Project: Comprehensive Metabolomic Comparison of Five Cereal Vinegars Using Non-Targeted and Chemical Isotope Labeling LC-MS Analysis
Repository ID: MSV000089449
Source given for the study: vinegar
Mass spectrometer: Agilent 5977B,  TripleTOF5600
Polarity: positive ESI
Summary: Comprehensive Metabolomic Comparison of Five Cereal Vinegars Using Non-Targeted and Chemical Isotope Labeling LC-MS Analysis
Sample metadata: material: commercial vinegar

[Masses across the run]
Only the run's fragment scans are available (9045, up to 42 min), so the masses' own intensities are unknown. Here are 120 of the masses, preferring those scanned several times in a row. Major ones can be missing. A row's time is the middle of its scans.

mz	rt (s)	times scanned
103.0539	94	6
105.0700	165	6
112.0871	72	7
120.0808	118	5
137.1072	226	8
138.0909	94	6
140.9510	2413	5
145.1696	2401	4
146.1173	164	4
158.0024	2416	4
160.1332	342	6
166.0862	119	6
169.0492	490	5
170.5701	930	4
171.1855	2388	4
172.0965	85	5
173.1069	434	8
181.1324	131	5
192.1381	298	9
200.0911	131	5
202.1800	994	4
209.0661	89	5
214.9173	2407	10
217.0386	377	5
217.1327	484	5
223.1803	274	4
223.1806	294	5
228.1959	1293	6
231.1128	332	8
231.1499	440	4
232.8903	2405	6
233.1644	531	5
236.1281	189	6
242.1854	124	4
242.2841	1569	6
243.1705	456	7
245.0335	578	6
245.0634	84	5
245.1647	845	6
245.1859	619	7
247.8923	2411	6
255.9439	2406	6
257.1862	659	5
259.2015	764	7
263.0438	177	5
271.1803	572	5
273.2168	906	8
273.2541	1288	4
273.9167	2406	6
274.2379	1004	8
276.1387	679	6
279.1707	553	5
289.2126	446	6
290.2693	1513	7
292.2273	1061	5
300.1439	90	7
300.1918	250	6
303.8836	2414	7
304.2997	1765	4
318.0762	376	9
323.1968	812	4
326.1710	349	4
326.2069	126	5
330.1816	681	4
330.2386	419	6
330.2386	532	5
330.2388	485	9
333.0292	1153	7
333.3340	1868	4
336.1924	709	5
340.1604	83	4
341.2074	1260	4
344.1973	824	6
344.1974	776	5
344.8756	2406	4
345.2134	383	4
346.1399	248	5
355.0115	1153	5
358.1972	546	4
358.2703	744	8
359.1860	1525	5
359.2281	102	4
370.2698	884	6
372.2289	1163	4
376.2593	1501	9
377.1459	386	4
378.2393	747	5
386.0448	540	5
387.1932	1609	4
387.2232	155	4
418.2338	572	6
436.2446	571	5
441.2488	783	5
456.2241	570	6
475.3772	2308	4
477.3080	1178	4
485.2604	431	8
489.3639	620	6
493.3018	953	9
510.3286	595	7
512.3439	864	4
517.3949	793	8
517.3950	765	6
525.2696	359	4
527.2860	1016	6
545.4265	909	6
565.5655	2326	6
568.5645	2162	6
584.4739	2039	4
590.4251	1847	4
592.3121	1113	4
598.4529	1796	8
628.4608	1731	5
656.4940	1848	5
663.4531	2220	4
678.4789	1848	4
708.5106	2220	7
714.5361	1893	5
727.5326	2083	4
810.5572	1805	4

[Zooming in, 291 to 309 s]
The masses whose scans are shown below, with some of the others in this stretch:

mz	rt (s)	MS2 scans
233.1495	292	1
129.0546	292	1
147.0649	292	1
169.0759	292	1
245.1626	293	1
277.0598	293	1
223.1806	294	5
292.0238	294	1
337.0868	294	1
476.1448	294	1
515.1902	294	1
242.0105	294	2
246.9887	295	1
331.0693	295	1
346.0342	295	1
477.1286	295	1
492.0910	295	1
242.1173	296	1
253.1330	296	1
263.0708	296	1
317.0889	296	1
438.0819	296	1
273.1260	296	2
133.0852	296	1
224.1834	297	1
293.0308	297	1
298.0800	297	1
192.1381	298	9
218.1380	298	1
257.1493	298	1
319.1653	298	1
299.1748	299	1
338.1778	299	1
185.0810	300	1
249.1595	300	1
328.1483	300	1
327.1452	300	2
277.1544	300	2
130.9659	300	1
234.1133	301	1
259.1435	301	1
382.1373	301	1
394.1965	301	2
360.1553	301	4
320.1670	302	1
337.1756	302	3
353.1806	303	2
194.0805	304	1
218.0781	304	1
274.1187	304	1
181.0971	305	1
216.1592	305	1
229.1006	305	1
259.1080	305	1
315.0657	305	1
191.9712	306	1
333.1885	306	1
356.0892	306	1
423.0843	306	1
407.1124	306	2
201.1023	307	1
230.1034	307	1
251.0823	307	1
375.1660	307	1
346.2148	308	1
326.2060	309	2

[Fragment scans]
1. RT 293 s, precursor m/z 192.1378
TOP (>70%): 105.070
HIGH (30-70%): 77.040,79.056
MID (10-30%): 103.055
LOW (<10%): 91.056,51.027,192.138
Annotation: Composition C12H18NO+; not identified further. This scan alone may not settle the call.
Peak formulas, by exact mass:
- 192.138: C12H18NO+ precursor
- 105.070: C8H9+
- 103.055: C8H7+

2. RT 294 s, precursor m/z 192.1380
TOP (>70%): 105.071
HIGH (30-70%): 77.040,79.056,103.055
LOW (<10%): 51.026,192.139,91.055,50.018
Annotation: Composition C12H18NO+; not identified further. Class: Benzene and substituted derivatives. This scan alone may not settle the call.
Peak formulas, by exact mass:
- 192.139: C12H18NO+ precursor
- 105.071: C8H9+
- 103.055: C8H7+
- 91.055: C7H7+

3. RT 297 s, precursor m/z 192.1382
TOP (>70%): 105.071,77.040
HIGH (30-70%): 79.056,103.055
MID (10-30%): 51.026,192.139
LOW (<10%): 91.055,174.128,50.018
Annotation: Best ion formula, uncertain: C12H18NO+. This scan alone may not settle the call.
Peak formulas, by exact mass:
- 192.139: C12H18NO+ precursor
- 174.128: C12H16N+
- 105.071: C8H9+
- 103.055: C8H7+
- 91.055: C7H7+

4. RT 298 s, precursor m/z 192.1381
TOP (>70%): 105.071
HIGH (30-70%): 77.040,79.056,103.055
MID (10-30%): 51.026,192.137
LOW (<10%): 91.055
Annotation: Composition C12H18NO+; not identified further. This scan alone may not settle the call.
Peak formulas, by exact mass:
- 192.137: C12H18NO+ precursor
- 105.071: C8H9+
- 103.055: C8H7+
- 91.055: C7H7+

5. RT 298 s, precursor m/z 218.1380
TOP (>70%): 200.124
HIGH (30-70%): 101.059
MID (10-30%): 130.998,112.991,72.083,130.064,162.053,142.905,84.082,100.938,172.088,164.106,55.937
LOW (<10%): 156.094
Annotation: Composition C10H20NO4+; not identified further.

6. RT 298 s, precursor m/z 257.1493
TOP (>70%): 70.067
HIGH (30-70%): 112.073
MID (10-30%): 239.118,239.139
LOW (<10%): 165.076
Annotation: Best ion formula, uncertain: C12H21N2O4+. Much of the strong signal is not assigned to this ion.

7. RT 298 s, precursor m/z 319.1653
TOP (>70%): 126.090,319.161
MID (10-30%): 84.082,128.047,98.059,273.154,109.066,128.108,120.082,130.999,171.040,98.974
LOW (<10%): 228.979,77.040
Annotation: By mass alone: 171.040 C6H7N2O4+, 128.108 C7H14NO+, 120.082 C8H10N+, 84.082 C5H10N+. Commonly read as 84.082 (lysine or pipecolate immonium), though other structures fit.

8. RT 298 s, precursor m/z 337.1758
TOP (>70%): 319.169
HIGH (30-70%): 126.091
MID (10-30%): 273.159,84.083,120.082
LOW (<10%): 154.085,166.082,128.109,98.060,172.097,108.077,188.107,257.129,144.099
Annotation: Losses from the precursor: CH2O2 + H2O to 273.159. By mass alone: 120.082 C8H10N+.

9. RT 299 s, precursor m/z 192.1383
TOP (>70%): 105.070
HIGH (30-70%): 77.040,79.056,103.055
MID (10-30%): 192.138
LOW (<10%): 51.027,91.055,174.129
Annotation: Composition C12H18NO+; not identified further. Class: Benzene and substituted derivatives. This scan alone may not settle the call.
Peak formulas, by exact mass:
- 192.138: C12H18NO+ precursor
- 105.070: C8H9+
- 103.055: C8H7+
- 91.055: C7H7+

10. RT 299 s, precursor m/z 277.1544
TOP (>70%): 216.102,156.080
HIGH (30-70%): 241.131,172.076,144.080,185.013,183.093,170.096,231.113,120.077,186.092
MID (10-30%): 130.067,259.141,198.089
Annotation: Likely formula C15H20N2O3 ([M+H]+, ion C15H21N2O3+).
Peak formulas, by exact mass:
- 231.113: C13H15N2O2+
- 216.102: C13H14NO2+
- 186.092: C12H12NO+
- 183.093: C12H11N2+
- 172.076: C11H10NO+
- 170.096: C12H12N+
- 156.080: C11H10N+
- 144.080: C10H10N+

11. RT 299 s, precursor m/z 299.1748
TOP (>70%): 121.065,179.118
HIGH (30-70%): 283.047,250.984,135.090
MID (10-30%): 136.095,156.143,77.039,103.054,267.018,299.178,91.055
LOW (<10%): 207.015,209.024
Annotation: Best ion formula, uncertain: C18H23N2O2+.
Peak formulas, by exact mass:
- 299.178: C18H23N2O2+ precursor
- 179.118: C10H15N2O+
- 121.065: C8H9O+
- 103.054: C8H7+
- 91.055: C7H7+
- 77.039: C6H5+

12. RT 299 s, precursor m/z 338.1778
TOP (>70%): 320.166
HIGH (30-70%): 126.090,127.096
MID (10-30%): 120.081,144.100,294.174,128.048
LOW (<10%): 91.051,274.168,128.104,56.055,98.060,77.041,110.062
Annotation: Best ion formula, uncertain: C17H25N2O5+. The selected precursor is its M+1 isotope peak.

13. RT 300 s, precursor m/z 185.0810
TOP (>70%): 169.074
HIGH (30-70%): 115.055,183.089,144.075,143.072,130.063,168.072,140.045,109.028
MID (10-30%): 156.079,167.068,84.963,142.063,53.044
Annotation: Losses from the precursor: C2H2O to 143.072. By mass alone: 140.045 C5H6N3O2+.

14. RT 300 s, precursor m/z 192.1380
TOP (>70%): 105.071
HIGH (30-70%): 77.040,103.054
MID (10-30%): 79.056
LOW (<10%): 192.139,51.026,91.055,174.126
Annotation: Composition C12H18NO+; not identified further. Class: Benzene and substituted derivatives. This scan alone may not settle the call.
Peak formulas, by exact mass:
- 192.139: C12H18NO+ precursor
- 105.071: C8H9+
- 103.054: C8H7+
- 91.055: C7H7+

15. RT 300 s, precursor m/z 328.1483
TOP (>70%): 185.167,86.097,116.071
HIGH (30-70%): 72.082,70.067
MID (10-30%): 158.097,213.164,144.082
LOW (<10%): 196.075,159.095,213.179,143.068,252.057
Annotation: By mass alone: 158.097 C11H12N+, 144.082 C10H10N+, 116.071 C5H10NO2+, 86.097 C5H12N+, 72.082 C4H10N+. Commonly read as 86.097 (leucine or isoleucine immonium), though other structures fit.

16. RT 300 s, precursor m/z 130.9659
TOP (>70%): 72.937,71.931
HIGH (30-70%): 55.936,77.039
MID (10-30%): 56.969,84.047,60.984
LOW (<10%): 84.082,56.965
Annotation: Reads as inorganic or metal-containing ion.

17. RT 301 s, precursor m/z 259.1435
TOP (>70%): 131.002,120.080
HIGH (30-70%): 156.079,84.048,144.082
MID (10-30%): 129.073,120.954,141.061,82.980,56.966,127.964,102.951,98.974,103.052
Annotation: Best ion formula, uncertain: C15H19N2O2+. This ion alone may not settle the call. Much of the strong signal is not assigned to this ion.

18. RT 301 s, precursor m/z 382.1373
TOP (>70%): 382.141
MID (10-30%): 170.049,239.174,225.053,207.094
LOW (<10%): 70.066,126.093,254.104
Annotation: Composition C18H21N3NaO5+; not identified further. This ion alone may not settle the call.

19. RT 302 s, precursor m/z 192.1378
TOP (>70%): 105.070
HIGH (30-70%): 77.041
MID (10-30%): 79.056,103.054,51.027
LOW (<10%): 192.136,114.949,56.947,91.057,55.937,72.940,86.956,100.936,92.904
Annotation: Best ion formula, uncertain: C12H18NO+. This scan alone may not settle the call.
Peak formulas, by exact mass:
- 105.070: C8H9+
- 103.054: C8H7+

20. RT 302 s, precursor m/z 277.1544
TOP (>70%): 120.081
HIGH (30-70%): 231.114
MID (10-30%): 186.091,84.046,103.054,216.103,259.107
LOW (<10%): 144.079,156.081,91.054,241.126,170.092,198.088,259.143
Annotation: Likely formula C15H20N2O3 ([M+H]+, ion C15H21N2O3+).
Peak formulas, by exact mass:
- 259.143: C15H19N2O2+
- 231.114: C13H15N2O2+
- 216.103: C13H14NO2+
- 186.091: C12H12NO+
- 156.081: C11H10N+
- 120.081: C8H10N+
- 103.054: C8H7+
- 91.054: C7H7+

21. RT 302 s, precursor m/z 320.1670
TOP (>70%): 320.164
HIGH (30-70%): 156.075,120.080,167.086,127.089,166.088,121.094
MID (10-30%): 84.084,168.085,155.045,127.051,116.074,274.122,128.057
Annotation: By mass alone: 155.045 C6H7N2O3+, 120.080 C8H10N+. Commonly read as 120.080 (phenylalanine immonium), though other structures fit.

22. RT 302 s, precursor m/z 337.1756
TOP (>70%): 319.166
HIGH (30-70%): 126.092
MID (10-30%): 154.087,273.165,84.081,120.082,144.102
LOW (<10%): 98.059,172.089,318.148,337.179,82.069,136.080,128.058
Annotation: Likely formula C17H24N2O5 ([M+H]+, ion C17H25N2O5+). Class: Carboxylic acids and derivatives.
Peak formulas, by exact mass:
- 337.179: C17H25N2O5+ precursor
- 319.166: C17H23N2O4+
- 154.087: C8H12NO2+
- 144.102: C7H14NO2+
- 126.092: C7H12NO+
- 84.081: C5H10N+

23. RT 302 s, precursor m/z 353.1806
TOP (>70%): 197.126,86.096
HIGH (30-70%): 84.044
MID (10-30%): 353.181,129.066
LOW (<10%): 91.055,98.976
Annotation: Best ion formula, uncertain: C16H25N4O5+.
Peak formulas, by exact mass:
- 353.181: C16H25N4O5+ precursor
- 197.126: C5H17N4O4+
- 129.066: C5H9N2O2+
- 91.055: C7H7+
- 86.096: C5H12N+
- 84.044: C4H6NO+

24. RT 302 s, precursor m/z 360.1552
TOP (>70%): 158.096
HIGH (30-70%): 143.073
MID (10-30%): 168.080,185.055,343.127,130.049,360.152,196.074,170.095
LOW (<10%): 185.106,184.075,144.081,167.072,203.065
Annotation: Likely formula C18H21N3O5 ([M+H]+, ion C18H22N3O5+). Class: Carboxylic acids and derivatives.
Candidates for C18H21N3O5 [M+H]+, with the chance of each:
- CC1NC(C(=O)NC(CCC(=O)O)C(=O)O)Cc2c1[nH]c1ccccc21 (in silico): 0.10
- not listed: 0.90
Peak formulas, by exact mass:
- 360.152: C18H22N3O5+ precursor
- 196.074: C10H12O4+•
- 185.055: C7H9N2O4+
- 184.075: C12H10NO+
- 170.095: C12H12N+
- 168.080: C12H10N+
- 158.096: C11H12N+
- 144.081: C10H10N+
- 143.073: C10H9N+•
- 130.049: C5H8NO3+

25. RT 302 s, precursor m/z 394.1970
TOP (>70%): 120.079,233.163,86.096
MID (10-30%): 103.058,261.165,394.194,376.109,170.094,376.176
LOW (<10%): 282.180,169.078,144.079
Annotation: Likely formula C19H27N3O6 ([M+H]+, ion C19H28N3O6+).
Candidates for C19H27N3O6 [M+H]+, with the chance of each:
- Ile-Phe-Asp, CCC(C)C(N)C(=O)NC(Cc1ccccc1)C(=O)NC(CC(=O)O)C(=O)O: 0.51
- Leu-Phe-Asp, CC(C)CC(N)C(=O)NC(Cc1ccccc1)C(=O)NC(CC(=O)O)C(=O)O: 0.09
- not listed: 0.40
Peak formulas, by exact mass:
- 394.194: C19H28N3O6+ precursor
- 282.180: C14H24N3O3+
- 170.094: C7H12N3O2+
- 86.096: C5H12N+

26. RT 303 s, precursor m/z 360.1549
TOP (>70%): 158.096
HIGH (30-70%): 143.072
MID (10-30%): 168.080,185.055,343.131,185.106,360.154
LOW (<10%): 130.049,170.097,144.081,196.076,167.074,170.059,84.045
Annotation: Likely formula C18H21N3O5 ([M+H]+, ion C18H22N3O5+). Class: Carboxylic acids and derivatives.
Candidates for C18H21N3O5 [M+H]+, with the chance of each:
- CC1NC(C(=O)NC(CCC(=O)O)C(=O)O)Cc2c1[nH]c1ccccc21 (in silico): 0.10
- not listed: 0.90
Peak formulas, by exact mass:
- 360.154: C18H22N3O5+ precursor
- 343.131: C18H19N2O5+
- 196.076: C13H10NO+
- 185.055: C7H9N2O4+
- 170.097: C12H12N+
- 170.059: C11H8NO+
- 168.080: C12H10N+
- 158.096: C11H12N+
- 144.081: C10H10N+
- 143.072: C10H9N+•
- 130.049: C5H8NO3+
- 84.045: C4H6NO+

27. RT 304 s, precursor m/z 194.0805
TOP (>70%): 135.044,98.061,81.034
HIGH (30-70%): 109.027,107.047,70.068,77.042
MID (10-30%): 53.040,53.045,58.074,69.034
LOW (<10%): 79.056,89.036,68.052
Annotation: Likely formula C10H11NO3 ([M+H]+, ion C10H12NO3+).

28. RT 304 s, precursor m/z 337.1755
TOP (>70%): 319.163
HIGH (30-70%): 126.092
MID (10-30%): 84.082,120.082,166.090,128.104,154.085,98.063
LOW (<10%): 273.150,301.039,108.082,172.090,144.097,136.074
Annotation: By mass alone: 108.082 C7H10N+, 84.082 C5H10N+. Commonly read as 84.082 (lysine or pipecolate immonium), though other structures fit.

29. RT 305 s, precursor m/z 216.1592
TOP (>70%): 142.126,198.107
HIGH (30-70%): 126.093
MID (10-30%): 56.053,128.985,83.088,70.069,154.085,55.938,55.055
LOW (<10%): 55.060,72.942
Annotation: Composition C11H22NO3+; not identified further. Much of the strong signal is not assigned to this ion.

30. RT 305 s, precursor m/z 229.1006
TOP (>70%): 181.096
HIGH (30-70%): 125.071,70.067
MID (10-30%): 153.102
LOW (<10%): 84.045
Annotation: Likely formula C10H16N2O2S ([M+H]+, ion C10H17N2O2S+).
Candidates for C10H16N2O2S [M+H]+, with the chance of each:
- cyclo(methionylpropyl), CSCCC1NC(=O)C2CCCN2C1=O: 0.48
- not listed: 0.52
Peak formulas, by exact mass:
- 181.096: C9H13N2O2+
- 153.102: C8H13N2O+
- 125.071: C6H9N2O+
- 84.045: C4H6NO+

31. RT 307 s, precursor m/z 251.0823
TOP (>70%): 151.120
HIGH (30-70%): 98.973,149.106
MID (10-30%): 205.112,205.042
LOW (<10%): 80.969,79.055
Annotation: Appears at about the same time as scan 30, and the two masses fit one molecule, C10H16N2O2S, as [M+H]+ there and [M+Na]+ here. [M+Na]+ of C10H16N2O2S; a weak lead is cyclo(methionylpropyl), CSCCC1NC(=O)C2CCCN2C1=O or something close to it. This ion alone may not settle the call.
Peak formulas, by exact mass:
- 205.042: C8H10N2NaOS+
- 151.120: C7H16N2Na+
- 149.106: C7H14N2Na+
- 79.055: C6H7+

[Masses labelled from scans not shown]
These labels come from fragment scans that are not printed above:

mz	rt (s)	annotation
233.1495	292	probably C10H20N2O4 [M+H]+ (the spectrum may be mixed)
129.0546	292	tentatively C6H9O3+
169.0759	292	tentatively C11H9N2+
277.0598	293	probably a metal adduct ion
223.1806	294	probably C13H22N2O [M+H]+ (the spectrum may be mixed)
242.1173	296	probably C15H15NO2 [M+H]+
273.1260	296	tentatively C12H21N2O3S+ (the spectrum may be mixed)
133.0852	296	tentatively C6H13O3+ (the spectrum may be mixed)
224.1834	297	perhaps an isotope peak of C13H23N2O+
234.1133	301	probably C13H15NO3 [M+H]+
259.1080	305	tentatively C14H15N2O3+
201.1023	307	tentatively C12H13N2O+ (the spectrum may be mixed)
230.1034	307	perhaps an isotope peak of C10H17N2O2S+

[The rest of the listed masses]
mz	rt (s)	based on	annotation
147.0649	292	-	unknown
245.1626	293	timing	probably [M+Na]+ of the molecule that gives 223.1806 (C13H22N2O)
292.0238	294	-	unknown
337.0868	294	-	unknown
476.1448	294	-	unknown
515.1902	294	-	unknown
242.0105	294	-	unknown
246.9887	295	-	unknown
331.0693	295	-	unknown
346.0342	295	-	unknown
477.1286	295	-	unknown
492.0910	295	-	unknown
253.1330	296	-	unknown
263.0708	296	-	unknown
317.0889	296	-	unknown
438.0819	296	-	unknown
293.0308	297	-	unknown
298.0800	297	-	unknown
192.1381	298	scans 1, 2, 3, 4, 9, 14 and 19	probably C12H18NO+
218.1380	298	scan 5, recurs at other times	probably C10H20NO4+ (perhaps background, or a peak's tail)
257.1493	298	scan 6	tentatively C12H21N2O4+ (the spectrum may be mixed)
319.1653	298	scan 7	unknown
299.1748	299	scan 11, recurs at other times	tentatively C18H23N2O2+ (perhaps background, or a peak's tail)
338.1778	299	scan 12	perhaps an isotope peak of C17H25N2O5+
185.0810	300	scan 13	unknown
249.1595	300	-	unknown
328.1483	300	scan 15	unknown
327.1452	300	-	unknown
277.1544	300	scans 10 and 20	probably C15H20N2O3 [M+H]+
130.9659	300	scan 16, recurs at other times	probably an inorganic or metal-containing ion (perhaps background, or a peak's tail)
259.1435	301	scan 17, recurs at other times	tentatively C15H19N2O2+ (the spectrum may be mixed) (perhaps background, or a peak's tail)
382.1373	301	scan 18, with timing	probably [M+Na]+ of the molecule that gives 360.1553 (C18H21N3O5)
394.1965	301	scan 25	probably C19H27N3O6 [M+H]+
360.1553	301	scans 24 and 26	probably C18H21N3O5 [M+H]+
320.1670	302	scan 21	unknown
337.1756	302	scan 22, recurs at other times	probably C17H24N2O5 [M+H]+ (perhaps background, or a peak's tail)
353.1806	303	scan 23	tentatively C16H25N4O5+
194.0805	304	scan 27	probably C10H11NO3 [M+H]+
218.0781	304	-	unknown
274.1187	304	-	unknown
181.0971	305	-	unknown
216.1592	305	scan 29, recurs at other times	probably C11H22NO3+ (the spectrum may be mixed) (perhaps background, or a peak's tail)
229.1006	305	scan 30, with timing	probably [M+H]+ of the molecule that gives 251.0823 (tentatively cyclo(methionylpropyl) or an isomer)
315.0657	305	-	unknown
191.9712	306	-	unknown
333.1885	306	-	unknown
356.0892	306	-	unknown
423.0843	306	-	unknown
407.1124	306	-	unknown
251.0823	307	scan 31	tentatively cyclo(methionylpropyl) or an isomer, C10H16N2O2S [M+Na]+
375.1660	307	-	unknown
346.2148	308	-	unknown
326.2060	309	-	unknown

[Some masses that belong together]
- At 294 s, 2 masses probably come from one molecule, C13H22N2O: 223.1806 [M+H]+ and 245.1626 [M+Na]+.
- At 301 s, 2 masses probably come from one molecule, C18H21N3O5: 360.1553 [M+H]+ and 382.1373 [M+Na]+.
- At 307 s, 2 masses probably come from one molecule, tentatively cyclo(methionylpropyl) or an isomer (C10H16N2O2S): 251.0823 [M+Na]+ and 229.1006 [M+H]+.